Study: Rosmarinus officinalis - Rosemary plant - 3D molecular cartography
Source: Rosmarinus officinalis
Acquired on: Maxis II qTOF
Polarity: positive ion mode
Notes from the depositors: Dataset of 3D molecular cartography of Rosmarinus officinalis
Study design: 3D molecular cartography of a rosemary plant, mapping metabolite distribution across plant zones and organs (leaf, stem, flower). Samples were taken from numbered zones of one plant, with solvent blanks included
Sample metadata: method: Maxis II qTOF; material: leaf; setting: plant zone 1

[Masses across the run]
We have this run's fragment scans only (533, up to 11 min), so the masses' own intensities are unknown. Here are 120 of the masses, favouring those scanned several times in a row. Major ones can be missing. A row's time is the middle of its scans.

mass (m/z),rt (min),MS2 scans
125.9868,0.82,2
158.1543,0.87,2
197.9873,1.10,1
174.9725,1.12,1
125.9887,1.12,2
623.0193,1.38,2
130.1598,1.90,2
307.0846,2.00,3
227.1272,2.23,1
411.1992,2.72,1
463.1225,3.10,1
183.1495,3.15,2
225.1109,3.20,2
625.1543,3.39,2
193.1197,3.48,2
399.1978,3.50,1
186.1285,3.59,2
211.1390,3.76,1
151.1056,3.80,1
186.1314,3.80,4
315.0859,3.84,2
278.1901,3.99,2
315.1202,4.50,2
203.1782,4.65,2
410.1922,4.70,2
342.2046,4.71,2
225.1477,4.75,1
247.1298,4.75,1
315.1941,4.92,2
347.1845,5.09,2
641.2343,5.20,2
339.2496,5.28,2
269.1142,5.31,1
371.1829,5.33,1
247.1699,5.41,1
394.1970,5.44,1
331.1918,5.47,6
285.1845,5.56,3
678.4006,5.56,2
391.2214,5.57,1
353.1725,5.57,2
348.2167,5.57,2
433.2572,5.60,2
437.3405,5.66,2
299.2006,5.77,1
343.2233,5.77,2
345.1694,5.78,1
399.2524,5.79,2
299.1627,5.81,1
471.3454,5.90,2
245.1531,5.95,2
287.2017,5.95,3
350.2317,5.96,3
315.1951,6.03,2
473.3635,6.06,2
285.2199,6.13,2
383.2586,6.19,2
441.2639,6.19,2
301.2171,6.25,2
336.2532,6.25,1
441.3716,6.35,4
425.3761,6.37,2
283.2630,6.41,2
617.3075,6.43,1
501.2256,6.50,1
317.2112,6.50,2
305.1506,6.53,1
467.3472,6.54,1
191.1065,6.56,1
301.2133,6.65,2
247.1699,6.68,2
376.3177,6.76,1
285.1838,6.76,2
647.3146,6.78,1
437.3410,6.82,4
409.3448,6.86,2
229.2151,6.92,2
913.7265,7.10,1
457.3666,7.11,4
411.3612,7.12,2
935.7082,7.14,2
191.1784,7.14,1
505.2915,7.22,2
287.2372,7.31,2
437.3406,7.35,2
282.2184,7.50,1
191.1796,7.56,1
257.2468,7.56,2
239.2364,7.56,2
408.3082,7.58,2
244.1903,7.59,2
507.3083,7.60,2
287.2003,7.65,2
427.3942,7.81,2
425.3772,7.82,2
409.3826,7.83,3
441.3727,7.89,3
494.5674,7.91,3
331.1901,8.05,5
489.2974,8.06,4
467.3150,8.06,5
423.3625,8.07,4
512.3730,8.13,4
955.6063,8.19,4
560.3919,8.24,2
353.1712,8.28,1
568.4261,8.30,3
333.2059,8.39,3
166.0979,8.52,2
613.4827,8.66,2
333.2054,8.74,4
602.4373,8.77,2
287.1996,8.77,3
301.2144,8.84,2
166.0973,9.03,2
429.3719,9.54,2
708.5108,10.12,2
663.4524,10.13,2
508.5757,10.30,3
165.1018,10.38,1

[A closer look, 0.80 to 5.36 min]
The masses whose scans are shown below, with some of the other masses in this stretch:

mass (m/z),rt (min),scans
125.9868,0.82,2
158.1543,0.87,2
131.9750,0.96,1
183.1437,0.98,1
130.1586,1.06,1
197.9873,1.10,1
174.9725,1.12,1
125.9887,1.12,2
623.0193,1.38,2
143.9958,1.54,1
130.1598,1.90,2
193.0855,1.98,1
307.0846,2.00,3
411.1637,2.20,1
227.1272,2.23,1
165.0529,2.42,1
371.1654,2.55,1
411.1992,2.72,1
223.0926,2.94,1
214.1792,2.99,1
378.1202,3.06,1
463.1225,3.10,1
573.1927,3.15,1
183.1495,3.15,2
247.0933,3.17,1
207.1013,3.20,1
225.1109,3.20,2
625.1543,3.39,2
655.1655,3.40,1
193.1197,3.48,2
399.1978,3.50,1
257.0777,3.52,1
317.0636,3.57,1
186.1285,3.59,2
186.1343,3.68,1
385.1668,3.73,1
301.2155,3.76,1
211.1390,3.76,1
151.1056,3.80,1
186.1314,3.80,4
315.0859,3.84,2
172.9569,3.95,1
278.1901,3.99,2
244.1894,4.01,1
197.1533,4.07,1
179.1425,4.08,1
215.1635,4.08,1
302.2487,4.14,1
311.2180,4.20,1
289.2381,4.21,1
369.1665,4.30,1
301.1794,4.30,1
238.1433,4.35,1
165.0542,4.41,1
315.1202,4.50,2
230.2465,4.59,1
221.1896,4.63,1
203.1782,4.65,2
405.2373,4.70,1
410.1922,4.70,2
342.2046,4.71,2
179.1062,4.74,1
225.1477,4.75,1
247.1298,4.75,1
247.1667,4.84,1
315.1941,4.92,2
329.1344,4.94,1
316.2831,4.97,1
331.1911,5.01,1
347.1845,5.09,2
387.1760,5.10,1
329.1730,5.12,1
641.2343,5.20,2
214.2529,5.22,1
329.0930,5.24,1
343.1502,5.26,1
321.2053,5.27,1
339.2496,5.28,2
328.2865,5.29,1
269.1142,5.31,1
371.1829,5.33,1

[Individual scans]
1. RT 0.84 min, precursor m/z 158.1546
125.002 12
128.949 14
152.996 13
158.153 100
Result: Best ion formula, uncertain: C9H20NO+.

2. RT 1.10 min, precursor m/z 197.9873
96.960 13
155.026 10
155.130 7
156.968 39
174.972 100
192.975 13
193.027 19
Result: Best ion formula, uncertain: C9H6Cl2N+. Some main peaks are unassigned, so the spectrum may be mixed.

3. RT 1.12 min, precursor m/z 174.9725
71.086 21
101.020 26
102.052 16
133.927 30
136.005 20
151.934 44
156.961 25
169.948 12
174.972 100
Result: Best ion formula, uncertain: C7H5Cl2O+. This scan alone may not settle the call. Some main peaks are unassigned, so the spectrum may be mixed.

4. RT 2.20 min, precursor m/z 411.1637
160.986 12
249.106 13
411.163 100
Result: Best ion formula, uncertain: C18H28NaO9+. This ion alone may not settle the call.

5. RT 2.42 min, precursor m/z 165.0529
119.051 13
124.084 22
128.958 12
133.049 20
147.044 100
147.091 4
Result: Ranked ion formulas (unconfirmed): C4H10ClN4O+, score 0.10.

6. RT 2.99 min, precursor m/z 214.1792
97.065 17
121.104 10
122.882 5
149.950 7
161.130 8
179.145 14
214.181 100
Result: Best ion formula, uncertain: C12H24NO2+.

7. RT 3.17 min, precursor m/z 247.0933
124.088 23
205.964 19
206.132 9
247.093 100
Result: Best ion formula, uncertain: C12H16NaO4+.

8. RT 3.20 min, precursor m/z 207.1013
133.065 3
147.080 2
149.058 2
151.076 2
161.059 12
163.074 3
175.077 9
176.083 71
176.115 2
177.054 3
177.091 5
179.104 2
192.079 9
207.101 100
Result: The ion is C12H15O3+. Confidence 1.00.
Peaks: 207.101 C12H15O3+ precursor | 192.079 C11H12O3+• | 177.091 C11H13O2+ (CH2O lost) | 177.054 C10H9O3+ (C2H6 lost) | 176.083 C11H12O2+• | 161.059 C10H9O2+ (C2H6O lost) | 133.065 C9H9O+ (C3H6O2 lost)

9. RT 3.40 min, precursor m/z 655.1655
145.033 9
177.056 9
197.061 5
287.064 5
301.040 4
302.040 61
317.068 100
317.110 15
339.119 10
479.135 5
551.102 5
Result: Ion C32H31O15+, likely [M+H]+ of C32H30O15; structure open. Confidence 0.92.
Peaks: 551.102 C24H23O15+ (C8H8 lost) | 479.135 C26H23O9+ (C6H8O6 lost) | 339.119 C27H15+ | 317.068 C16H13O7+ | 302.040 C15H10O7+• | 177.056 C10H9O3+

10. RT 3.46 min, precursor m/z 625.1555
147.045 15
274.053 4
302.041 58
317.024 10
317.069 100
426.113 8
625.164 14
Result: The ion is C31H29O14+. Confidence 0.99. Class: Flavonoids.
Peaks: 317.069 C9H17O12+ | 302.041 C15H10O7+•
Structure candidates, most likely first: Petunidin 3-(6''-p-coumarylglucoside), COc1cc(-c2[o+]c3cc(O)cc(O)c3cc2OC2OC(COC(=O)C=Cc3ccc(O)cc3)C(O)C(O)C2O)cc(O)c1O as [M]+: 0.11 | COc1c(OC2OC(COC(=O)C=Cc3ccc(O)cc3)C(O)C(O)C2O)cc2oc(-c3ccc(O)c(O)c3)cc(=O)c2c1O as [M+H]+ (in silico): 0.03 | not listed: 0.86

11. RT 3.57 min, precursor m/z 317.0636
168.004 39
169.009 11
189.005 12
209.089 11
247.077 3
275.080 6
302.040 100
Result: Best ion formula, uncertain: C16H13O7+. This scan alone may not settle the call. Confidence 0.79.
Peaks: 302.040 C15H10O7+•

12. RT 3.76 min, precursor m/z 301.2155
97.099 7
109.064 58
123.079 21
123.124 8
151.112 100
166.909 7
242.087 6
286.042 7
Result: The ion is C20H29O2+. This scan alone may not settle the call. Confidence 0.95.
Peaks: 151.112 C10H15O+ (C10H14O lost) | 109.064 C7H9O+ (C13H20O lost)

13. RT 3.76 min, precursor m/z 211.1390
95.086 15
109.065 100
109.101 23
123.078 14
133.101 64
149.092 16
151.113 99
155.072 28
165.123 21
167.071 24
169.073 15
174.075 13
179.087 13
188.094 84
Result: Fragments with one fitting formula: 165.123 C6H17N2O3+.

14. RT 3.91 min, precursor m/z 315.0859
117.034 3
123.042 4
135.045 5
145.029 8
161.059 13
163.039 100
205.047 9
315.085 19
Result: Ion C17H15O6+, likely [M+H]+ of C17H14O6; structure open. Confidence 0.93.
Peaks: 315.085 C17H15O6+ precursor | 163.039 C9H7O3+ (C8H8O3 lost) | 161.059 C10H9O2+ (C7H6O4 lost) | 145.029 C9H5O2+ (C8H10O4 lost)
Structure candidates for C17H14O6 [M+H]+, most likely first: 3,4-Dihydroxycinnamoyl-(Z)-2-(3,4-dihydroxyphenyl)ethenol, O=C(C=Cc1ccc(O)c(O)c1)OC=Cc1ccc(O)c(O)c1: 0.07 | salvianolic acid F, O=C(O)C=Cc1ccc(O)c(O)c1C=Cc1ccc(O)c(O)c1: 0.04 | not listed: 0.89

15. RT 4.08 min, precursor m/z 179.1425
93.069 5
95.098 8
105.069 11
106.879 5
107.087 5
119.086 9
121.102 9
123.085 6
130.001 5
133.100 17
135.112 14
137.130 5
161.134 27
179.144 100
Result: The ion is C12H19O+. This scan alone may not settle the call.

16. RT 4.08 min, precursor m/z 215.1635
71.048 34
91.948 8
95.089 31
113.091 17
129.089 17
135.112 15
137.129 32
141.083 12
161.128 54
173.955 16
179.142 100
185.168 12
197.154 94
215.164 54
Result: Ion C12H23O3+, likely [M+H]+ of C12H22O3; structure open.

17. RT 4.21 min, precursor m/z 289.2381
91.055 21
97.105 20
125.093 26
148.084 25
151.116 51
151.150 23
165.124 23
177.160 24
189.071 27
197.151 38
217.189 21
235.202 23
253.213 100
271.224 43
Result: Ion C16H33O4+, likely [M+H]+ of C16H32O4; structure open. Some main peaks are unassigned, so the spectrum may be mixed.

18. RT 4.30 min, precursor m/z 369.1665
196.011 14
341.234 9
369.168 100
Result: The ion is C20H26NaO5+. This ion alone may not settle the call.

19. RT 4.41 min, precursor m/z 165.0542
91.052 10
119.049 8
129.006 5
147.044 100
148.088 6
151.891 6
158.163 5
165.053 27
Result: The ion is C9H9O3+. Confidence 1.00.
Peaks: 165.053 C9H9O3+ precursor | 147.044 C9H7O2+ (H2O lost) | 119.049 C8H7O+ (CH2O2 lost)

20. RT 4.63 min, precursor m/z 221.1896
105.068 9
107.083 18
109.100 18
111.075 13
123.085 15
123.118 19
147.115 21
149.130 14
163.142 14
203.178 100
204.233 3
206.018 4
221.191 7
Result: Best ion formula, uncertain: C15H25O+. This ion alone may not settle the call.

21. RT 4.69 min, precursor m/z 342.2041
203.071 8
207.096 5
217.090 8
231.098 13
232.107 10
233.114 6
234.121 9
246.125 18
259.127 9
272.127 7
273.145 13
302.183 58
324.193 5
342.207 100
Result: Best ion formula, uncertain: C21H28NO3+. Possibly formed in the source.

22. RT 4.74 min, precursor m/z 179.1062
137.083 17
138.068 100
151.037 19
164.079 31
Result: Ion C11H15O2+, likely [M+H]+ of C11H14O2; structure open. Confidence 0.92.
Peaks: 138.068 C8H10O2+•
Structure candidates for C11H14O2 [M+H]+, most likely first: Methyl eugenol, C=CCc1ccc(OC)c(OC)c1: 0.33 | 3-(3,5-dimethoxyphenyl)-1-propene, C=CCc1cc(OC)cc(OC)c1: 0.06 | not listed: 0.61

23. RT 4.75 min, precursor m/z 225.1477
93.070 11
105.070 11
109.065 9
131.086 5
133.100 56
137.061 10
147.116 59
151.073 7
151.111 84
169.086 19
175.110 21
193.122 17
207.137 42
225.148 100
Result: Ion C13H21O3+, likely [M+H]+ of C13H20O3; structure open. Confidence 0.93.
Peaks: 225.148 C13H21O3+ precursor | 207.137 C13H19O2+ (H2O lost) | 193.122 C12H17O2+ (CH4O lost) | 175.110 C12H15O+ | 169.086 C9H13O3+ (C4H8 lost) | 151.111 C10H15O+ (C3H6O2 lost) | 147.116 C11H15+ (C2H6O3 lost) | 133.100 C10H13+ (C3H8O3 lost) | 131.086 C10H11+ | 109.065 C7H9O+ (C6H12O2 lost) | 105.070 C8H9+ (C5H12O3 lost) | 93.070 C7H9+ (C6H12O3 lost)
Structure candidates for C13H20O3 [M+H]+, most likely first: Methyl jasmonate, CCC=CCC1C(=O)CCC1CC(=O)OC: 0.43 | not listed: 0.57

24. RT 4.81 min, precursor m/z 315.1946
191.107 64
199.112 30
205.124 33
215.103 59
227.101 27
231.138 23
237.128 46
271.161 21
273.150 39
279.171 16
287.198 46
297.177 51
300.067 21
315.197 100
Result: Ion C20H27O3+, likely [M+H]+ of C20H26O3; structure open.

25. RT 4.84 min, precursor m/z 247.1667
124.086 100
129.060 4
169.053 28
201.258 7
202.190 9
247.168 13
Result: Best ion formula, uncertain: C12H19N6+. This scan alone may not settle the call. Confidence 0.83.
Peaks: 247.168 C12H19N6+ precursor | 124.086 C6H10N3+ (C6H9N3 lost)

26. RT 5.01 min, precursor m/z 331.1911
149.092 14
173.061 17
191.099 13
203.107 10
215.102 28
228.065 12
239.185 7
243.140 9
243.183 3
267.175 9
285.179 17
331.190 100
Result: The ion is C20H27O4+.

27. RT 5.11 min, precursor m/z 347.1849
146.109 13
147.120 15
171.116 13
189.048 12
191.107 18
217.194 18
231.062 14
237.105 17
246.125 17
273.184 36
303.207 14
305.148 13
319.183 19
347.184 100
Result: Best ion formula, uncertain: C20H27O5+.

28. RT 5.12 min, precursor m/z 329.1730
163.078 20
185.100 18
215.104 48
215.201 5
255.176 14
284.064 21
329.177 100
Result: Best ion formula, uncertain: C20H25O4+. This ion alone may not settle the call.

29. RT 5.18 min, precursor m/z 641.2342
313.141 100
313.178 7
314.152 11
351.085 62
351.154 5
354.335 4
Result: Ranked ion formulas (unconfirmed): C35H38NaO10+, score 0.17.

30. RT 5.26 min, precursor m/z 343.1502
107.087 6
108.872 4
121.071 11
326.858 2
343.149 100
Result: Best ion formula, uncertain: C18H24NaO5+. This ion alone may not settle the call.

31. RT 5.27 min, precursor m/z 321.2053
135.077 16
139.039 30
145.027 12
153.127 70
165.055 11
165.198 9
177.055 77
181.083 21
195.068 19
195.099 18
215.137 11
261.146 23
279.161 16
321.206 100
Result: Ion C19H29O4+, likely [M+H]+ of C19H28O4; structure open. Confidence 0.73.
Peaks: 321.206 C19H29O4+ precursor | 279.161 C16H23O4+ (C3H6 lost) | 177.055 C10H9O3+ (C9H20O lost) | 165.055 C9H9O3+ (C10H20O lost) | 153.127 C10H17O+ (C9H12O3 lost) | 145.027 C9H5O2+ | 139.039 C7H7O3+ (C12H22O lost)
Structure candidates for C19H28O4 [M+H]+, most likely first: COc1cc(C=CC(=O)OCCCCCCC(C)C)ccc1O: 0.29 | nonyl 3-(4-hydroxy-3-methoxyphenyl)prop-2-enoate, CCCCCCCCCOC(=O)C=Cc1ccc(O)c(OC)c1: 0.12 | 5-hydroxy-1-(4-hydroxy-3-methoxyphenyl)dodec-1-en-3-one, CCCCCCCC(O)CC(=O)C=Cc1ccc(O)c(OC)c1: 0.04 | not listed: 0.55

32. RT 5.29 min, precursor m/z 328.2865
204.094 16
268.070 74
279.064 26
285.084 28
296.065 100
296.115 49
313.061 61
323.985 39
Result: Best ion formula, uncertain: C19H38NO3+. This scan alone may not settle the call. Some main peaks are unassigned, so the spectrum may be mixed.

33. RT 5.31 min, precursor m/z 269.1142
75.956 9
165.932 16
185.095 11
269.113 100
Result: Best ion formula, uncertain: C15H18NaO3+.

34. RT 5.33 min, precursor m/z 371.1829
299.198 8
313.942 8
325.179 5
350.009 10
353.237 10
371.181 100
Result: Best ion formula, uncertain: C20H28NaO5+. This scan alone may not settle the call.

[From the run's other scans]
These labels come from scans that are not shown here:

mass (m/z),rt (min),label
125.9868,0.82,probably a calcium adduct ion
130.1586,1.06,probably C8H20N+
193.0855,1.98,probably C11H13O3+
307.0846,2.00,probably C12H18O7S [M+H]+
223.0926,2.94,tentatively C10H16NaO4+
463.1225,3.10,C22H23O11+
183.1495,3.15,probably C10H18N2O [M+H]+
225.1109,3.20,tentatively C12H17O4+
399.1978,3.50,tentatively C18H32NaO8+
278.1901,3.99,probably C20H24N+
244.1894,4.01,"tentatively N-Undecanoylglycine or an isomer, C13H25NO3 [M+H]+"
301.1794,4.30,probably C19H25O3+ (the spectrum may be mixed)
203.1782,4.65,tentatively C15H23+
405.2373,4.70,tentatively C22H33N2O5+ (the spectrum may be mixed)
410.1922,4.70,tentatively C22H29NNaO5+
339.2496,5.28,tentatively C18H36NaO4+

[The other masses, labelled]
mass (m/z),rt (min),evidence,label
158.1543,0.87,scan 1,tentatively C9H20NO+
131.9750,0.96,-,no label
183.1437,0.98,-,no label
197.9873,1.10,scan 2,tentatively C9H6Cl2N+ (the spectrum may be mixed)
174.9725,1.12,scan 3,tentatively C7H5Cl2O+ (the spectrum may be mixed)
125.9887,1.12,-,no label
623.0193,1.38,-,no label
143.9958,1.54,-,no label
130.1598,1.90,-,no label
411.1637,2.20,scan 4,tentatively C18H28NaO9+
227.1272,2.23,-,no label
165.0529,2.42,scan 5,no label
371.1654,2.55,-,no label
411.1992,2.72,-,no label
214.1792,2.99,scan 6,tentatively C12H24NO2+
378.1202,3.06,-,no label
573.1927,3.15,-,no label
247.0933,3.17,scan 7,tentatively C12H16NaO4+
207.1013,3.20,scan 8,C12H15O3+
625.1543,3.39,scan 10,C31H29O14+
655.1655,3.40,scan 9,probably C32H30O15 [M+H]+
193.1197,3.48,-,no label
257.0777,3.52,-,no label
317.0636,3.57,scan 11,tentatively C16H13O7+
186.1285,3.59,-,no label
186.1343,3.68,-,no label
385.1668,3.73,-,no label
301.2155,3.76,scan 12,probably C20H29O2+
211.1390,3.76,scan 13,no label
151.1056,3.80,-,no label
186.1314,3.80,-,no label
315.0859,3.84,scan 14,probably C17H14O6 [M+H]+
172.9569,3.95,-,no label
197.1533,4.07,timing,probably [M+H-H2O]+ of the molecule that gives 215.1635 (C12H22O3)
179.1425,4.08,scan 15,probably C12H19O+
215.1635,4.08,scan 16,probably C12H22O3 [M+H]+
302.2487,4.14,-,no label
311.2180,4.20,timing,probably [M+Na]+ of the molecule that gives 289.2381 (C16H32O4)
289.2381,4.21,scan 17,probably C16H32O4 [M+H]+ (the spectrum may be mixed)
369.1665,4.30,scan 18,probably C20H26NaO5+
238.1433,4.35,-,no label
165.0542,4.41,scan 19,C9H9O3+
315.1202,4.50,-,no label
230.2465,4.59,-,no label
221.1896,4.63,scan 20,tentatively C15H25O+
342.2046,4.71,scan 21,tentatively C21H28NO3+
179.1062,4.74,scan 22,probably C11H14O2 [M+H]+
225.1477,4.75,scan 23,probably C13H20O3 [M+H]+
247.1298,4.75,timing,probably [M+Na]+ of the molecule that gives 225.1477 (C13H20O3)
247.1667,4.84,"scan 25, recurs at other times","tentatively C12H19N6+ (perhaps background, or a peak's tail)"
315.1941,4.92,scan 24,probably C20H26O3 [M+H]+
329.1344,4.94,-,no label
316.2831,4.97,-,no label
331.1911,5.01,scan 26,probably C20H27O4+
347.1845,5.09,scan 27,tentatively C20H27O5+
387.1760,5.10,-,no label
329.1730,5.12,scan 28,tentatively C20H25O4+
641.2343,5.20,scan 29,no label
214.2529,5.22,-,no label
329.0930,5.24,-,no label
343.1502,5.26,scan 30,tentatively C18H24NaO5+
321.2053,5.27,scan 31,probably C19H28O4 [M+H]+
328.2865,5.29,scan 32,tentatively C19H38NO3+ (the spectrum may be mixed)
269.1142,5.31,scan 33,tentatively C15H18NaO3+
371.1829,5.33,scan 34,tentatively C20H28NaO5+

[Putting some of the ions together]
- At 4.08 min, 2 masses probably come from one molecule, C12H22O3: 215.1635 [M+H]+ and 197.1533 [M+H-H2O]+.
- At 4.21 min, 2 masses probably come from one molecule, C16H32O4: 289.2381 [M+H]+ and 311.2180 [M+Na]+.
- At 4.75 min, 2 masses probably come from one molecule, C13H20O3: 225.1477 [M+H]+ and 247.1298 [M+Na]+.